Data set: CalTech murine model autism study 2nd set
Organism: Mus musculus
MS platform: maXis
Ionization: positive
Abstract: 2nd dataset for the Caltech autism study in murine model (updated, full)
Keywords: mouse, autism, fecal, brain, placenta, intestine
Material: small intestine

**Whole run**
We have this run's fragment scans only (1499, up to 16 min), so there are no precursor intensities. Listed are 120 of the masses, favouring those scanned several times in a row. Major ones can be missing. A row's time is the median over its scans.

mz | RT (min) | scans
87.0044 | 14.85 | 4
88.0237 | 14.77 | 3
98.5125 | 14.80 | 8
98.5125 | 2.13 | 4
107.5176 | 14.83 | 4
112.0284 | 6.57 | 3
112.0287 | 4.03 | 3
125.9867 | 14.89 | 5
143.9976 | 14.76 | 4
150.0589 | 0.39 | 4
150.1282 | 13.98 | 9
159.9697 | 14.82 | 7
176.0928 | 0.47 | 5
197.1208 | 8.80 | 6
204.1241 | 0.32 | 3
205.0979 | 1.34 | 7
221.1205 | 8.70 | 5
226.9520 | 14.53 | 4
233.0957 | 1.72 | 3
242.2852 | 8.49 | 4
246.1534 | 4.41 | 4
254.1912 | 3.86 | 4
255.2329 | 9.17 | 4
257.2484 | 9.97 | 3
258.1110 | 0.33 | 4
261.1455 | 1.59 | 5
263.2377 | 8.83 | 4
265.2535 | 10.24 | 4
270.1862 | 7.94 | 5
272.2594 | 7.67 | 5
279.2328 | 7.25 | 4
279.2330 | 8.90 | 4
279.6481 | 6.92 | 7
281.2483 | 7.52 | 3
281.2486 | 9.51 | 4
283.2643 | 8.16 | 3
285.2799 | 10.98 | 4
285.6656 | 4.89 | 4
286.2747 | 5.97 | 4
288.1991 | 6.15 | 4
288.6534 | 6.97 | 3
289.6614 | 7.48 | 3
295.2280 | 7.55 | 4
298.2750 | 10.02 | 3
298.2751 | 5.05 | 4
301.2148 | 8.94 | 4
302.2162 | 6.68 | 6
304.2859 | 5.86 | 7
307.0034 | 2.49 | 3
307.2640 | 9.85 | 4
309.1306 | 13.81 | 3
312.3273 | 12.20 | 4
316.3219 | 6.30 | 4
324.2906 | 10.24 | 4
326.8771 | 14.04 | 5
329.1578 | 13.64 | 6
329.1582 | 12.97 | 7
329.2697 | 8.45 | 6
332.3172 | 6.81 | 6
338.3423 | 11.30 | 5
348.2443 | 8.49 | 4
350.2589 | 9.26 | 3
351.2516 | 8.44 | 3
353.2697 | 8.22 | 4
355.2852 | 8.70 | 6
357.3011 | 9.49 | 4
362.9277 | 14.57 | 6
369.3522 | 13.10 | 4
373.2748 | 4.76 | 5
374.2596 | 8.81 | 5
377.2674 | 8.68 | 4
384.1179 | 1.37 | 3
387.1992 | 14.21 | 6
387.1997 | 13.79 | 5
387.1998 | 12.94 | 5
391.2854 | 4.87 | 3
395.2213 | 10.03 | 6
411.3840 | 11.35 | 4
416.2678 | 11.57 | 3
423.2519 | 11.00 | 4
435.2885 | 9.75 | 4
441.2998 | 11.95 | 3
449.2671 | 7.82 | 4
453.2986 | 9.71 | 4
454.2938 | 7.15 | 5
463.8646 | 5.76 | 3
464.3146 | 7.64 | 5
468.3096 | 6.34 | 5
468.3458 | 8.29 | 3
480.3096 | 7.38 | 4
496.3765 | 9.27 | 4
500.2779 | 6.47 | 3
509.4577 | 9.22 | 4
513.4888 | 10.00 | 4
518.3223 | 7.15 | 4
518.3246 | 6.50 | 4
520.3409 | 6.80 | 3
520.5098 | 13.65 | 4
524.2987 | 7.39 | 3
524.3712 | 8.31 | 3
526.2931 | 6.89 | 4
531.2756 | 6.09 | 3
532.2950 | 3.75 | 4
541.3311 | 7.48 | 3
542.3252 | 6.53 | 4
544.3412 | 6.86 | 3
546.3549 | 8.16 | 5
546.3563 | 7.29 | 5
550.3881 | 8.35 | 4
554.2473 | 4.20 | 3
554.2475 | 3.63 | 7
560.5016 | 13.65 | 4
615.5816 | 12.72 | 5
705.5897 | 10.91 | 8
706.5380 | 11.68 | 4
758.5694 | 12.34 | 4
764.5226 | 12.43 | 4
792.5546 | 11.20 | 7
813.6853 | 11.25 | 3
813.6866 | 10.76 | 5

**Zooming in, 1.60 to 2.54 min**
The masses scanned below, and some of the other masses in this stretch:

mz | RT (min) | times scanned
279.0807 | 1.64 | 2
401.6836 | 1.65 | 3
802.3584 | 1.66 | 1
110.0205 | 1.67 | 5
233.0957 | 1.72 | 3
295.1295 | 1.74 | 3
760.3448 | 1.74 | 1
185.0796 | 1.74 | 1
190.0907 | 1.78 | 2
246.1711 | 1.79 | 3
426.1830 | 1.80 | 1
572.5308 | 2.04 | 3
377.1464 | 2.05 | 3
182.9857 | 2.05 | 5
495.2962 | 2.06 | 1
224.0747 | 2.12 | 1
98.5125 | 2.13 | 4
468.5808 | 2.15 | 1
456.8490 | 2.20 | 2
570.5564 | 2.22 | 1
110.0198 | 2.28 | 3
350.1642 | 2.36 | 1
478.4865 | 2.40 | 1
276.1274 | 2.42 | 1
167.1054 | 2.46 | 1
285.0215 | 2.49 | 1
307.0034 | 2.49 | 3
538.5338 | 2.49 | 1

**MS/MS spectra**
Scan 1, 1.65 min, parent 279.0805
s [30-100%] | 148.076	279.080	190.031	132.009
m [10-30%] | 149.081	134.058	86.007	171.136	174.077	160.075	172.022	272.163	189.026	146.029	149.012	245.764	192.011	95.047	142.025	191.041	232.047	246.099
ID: Tentative composition C13H15N2O3S+. A better scan would help confirm this.

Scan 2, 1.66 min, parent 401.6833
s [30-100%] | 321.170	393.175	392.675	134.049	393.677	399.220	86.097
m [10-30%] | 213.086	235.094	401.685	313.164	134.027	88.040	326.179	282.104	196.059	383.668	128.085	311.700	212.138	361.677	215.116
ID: Fragments with one fitting formula: 88.040 C3H6NO2+, 86.097 C5H12N+. Possible markers: 86.097 (leucine or isoleucine immonium). Formula: undetermined. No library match.

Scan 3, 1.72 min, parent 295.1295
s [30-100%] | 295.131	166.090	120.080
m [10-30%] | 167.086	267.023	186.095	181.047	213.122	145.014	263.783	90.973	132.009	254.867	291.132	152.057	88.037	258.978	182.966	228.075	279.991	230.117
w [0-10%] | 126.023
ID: Likely formula C14H18N2O5 ([M+H]+, ion C14H19N2O5+).

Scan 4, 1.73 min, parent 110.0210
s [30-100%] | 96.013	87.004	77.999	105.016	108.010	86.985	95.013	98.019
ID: Likely inorganic or metal-containing ion. A better scan would help confirm this.

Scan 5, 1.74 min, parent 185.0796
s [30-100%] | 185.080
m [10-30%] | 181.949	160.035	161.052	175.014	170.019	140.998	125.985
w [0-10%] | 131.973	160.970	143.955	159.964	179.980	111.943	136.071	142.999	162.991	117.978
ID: Tentative composition C7H14NaO4+. This ion alone may not settle the call.

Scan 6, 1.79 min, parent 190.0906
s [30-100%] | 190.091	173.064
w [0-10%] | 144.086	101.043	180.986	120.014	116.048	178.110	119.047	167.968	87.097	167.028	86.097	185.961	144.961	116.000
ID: Composition C8H16NO2S+; not identified further.
Fragment ions:
m/z 190.091 precursor
m/z 173.064 C8H13O2S+ (loss of NH3)
m/z 101.043 C5H9S+ (loss of C3H7NO2)
m/z 86.097 C5H12N+

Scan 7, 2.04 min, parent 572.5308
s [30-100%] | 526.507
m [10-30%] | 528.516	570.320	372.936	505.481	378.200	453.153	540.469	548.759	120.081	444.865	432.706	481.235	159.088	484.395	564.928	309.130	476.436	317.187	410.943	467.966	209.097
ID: Fragments with one fitting formula: 120.081 C8H10N+. Formula: undetermined. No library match.

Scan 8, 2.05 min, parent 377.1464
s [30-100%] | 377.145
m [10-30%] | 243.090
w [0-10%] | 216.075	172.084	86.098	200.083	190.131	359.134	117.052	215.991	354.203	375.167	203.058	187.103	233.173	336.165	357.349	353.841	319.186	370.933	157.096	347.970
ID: Tentatively Riboflavin, Cc1cc2nc3c(=O)[nH]c(=O)nc-3n(CC(O)C(O)C(O)CO)c2cc1C (C17H20N4O6, [M+H]+).
Structure candidates for C17H20N4O6 [M+H]+, most likely first:
58% Riboflavin, Cc1cc2nc3c(=O)[nH]c(=O)nc-3n(CC(O)C(O)C(O)CO)c2cc1C
8% Cc1ccc2c(nc3c(=O)[nH]c(=O)nc-3n2CC(O)C(O)C(O)CO)c1C
4% C=c1nc2c(c(=O)[nH]1)=Nc1cc(C)c(O)cc1N2CC(O)C(O)C(O)CO
30% something else
Fragment ions:
m/z 377.145 precursor
m/z 243.090 C14H13NO3+•
m/z 216.075 C8H12N2O5+•
m/z 200.083 C11H10N3O+

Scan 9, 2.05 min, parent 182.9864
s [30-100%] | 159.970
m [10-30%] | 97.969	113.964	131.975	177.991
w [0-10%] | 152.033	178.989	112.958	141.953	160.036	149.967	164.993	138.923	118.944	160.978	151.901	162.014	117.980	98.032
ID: Likely inorganic or metal-containing ion.

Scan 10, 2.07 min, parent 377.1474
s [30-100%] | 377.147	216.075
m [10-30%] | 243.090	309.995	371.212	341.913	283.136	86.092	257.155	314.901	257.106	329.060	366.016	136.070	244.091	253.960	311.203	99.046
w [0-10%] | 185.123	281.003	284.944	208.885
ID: Composition C17H21N4O6+; not identified further. A better scan would help confirm this.

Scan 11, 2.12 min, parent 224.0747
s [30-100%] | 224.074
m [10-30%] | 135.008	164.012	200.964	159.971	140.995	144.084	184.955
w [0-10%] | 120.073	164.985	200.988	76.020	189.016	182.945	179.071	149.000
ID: Tentative composition C11H14NO2S+. A better scan would help confirm this.

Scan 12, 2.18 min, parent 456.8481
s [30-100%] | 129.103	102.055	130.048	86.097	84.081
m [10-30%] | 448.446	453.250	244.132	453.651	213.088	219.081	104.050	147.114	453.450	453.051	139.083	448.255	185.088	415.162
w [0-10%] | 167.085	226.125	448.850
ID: Fragments with one fitting formula: 129.103 C6H13N2O+, 104.050 C7H6N+, 102.055 C4H8NO2+, 86.097 C5H12N+, 84.081 C5H10N+. Possible markers: 86.097 (leucine or isoleucine immonium), 84.081 (lysine or pipecolate immonium). Formula: undetermined. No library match.

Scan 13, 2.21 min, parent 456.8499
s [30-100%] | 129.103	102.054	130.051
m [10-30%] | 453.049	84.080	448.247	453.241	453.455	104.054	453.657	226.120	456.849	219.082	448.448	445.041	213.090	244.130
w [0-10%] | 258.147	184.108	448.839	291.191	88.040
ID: Fragments with one fitting formula: 129.103 C6H13N2O+, 88.040 C3H6NO2+, 84.080 C5H10N+. Possible markers: 84.080 (lysine or pipecolate immonium). Formula: undetermined. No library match.

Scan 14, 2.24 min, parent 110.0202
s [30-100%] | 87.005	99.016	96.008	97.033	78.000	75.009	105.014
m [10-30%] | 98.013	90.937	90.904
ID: Likely inorganic or metal-containing ion. A better scan would help confirm this.

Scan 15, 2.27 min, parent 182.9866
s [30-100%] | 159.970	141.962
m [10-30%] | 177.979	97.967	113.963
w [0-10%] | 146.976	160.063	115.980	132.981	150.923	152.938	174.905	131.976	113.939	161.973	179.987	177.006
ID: Likely inorganic or metal-containing ion.

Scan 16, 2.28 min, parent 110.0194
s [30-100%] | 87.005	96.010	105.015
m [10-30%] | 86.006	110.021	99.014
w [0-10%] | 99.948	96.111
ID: Likely inorganic or metal-containing ion. A better scan would help confirm this.

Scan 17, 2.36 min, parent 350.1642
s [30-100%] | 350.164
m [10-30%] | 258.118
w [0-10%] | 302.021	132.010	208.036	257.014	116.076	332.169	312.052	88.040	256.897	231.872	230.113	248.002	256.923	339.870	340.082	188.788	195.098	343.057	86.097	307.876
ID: Fragments with one fitting formula: 88.040 C3H6NO2+, 86.097 C5H12N+. Possible markers: 86.097 (leucine or isoleucine immonium). Formula: undetermined. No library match.

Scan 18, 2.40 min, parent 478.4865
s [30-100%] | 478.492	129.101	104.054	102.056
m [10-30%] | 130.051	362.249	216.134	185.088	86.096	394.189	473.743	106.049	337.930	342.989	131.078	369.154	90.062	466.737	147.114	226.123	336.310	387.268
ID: Fragments with one fitting formula: 102.056 C4H8NO2+, 86.096 C5H12N+. Possible markers: 86.096 (leucine or isoleucine immonium). Formula: undetermined. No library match.

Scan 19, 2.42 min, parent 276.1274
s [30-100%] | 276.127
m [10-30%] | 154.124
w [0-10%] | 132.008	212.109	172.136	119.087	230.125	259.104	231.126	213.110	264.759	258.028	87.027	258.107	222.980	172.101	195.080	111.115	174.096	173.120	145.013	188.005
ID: Fragments with one fitting formula: 154.124 C9H16NO+. Formula: undetermined. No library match.

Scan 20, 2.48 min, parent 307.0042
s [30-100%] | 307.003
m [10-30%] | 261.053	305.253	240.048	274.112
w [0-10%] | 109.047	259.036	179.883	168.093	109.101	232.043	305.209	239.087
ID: Composition C10H9ClN4NaO2S+; not identified further. This ion alone may not settle the call.

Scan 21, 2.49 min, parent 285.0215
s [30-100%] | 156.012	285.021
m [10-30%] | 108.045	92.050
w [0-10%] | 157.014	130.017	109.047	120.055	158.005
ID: Tentatively Sulfachloropyridazine, Nc1ccc(S(=O)(=O)Nc2ccc(Cl)nn2)cc1 (C10H9ClN4O2S, [M+H]+).
Structure candidates for C10H9ClN4O2S [M+H]+, most likely first:
65% Sulfachloropyridazine, Nc1ccc(S(=O)(=O)Nc2ccc(Cl)nn2)cc1
4% Sulfaclozine, Nc1ccc(S(=O)(=O)Nc2cncc(Cl)n2)cc1
31% something else
Fragment ions:
m/z 285.021 precursor
m/z 156.012 C6H6NO2S+
m/z 130.017 C4H5ClN3+
m/z 108.045 C6H6NO+
m/z 92.050 C6H6N+

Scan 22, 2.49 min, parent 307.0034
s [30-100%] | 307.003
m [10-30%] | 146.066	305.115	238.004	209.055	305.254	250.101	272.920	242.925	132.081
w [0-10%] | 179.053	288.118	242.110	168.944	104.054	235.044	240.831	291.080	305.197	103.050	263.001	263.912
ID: Appears at about the same time as scan 21, and together they fit one molecule, C10H9ClN4O2S, as [M+H]+ there and [M+Na]+ here. That would make the ion C10H9ClN4NaO2S+.

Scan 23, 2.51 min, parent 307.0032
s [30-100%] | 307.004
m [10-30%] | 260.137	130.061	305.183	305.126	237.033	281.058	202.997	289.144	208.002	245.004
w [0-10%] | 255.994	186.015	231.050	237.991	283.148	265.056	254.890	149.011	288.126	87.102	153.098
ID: Comes out with scan 21, and the two masses fit one molecule, C10H9ClN4O2S, as [M+H]+ there and [M+Na]+ here. That would make the ion C10H9ClN4NaO2S+.

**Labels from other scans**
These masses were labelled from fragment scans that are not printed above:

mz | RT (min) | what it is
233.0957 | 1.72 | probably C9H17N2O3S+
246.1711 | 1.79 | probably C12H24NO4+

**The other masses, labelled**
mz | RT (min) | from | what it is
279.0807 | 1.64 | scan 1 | tentatively C13H15N2O3S+
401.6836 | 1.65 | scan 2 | not assigned
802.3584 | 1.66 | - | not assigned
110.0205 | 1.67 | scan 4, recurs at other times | probably an inorganic or metal-containing ion (perhaps background, or a peak's tail)
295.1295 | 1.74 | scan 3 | probably C14H18N2O5 [M+H]+
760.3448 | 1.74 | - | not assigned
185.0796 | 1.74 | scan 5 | tentatively C7H14NaO4+
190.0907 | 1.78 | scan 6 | C8H16NO2S+
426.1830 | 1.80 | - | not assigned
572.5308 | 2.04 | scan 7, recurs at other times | not assigned (perhaps background, or a peak's tail)
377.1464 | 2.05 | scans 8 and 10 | tentatively Riboflavin, C17H20N4O6 [M+H]+
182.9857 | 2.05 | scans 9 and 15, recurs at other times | probably an inorganic or metal-containing ion (perhaps background, or a peak's tail)
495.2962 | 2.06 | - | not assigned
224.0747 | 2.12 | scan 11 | tentatively C11H14NO2S+
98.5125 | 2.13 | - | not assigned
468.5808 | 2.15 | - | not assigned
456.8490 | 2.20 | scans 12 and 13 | not assigned
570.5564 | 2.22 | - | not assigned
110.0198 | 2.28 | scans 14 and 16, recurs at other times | probably an inorganic or metal-containing ion (perhaps background, or a peak's tail)
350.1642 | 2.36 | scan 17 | not assigned
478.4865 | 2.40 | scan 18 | not assigned
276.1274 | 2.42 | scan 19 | not assigned
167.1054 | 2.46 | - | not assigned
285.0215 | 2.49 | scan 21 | tentatively Sulfachloropyridazine, C10H9ClN4O2S [M+H]+, often an added standard
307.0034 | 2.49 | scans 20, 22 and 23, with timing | probably [M+Na]+ of the molecule that gives 285.0215 (tentatively Sulfachloropyridazine), often an added standard
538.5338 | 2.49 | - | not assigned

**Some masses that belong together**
- At 2.49 min, 2 masses probably come from one molecule, tentatively Sulfachloropyridazine (C10H9ClN4O2S), often an added standard: 285.0215 [M+H]+ and 307.0034 [M+Na]+.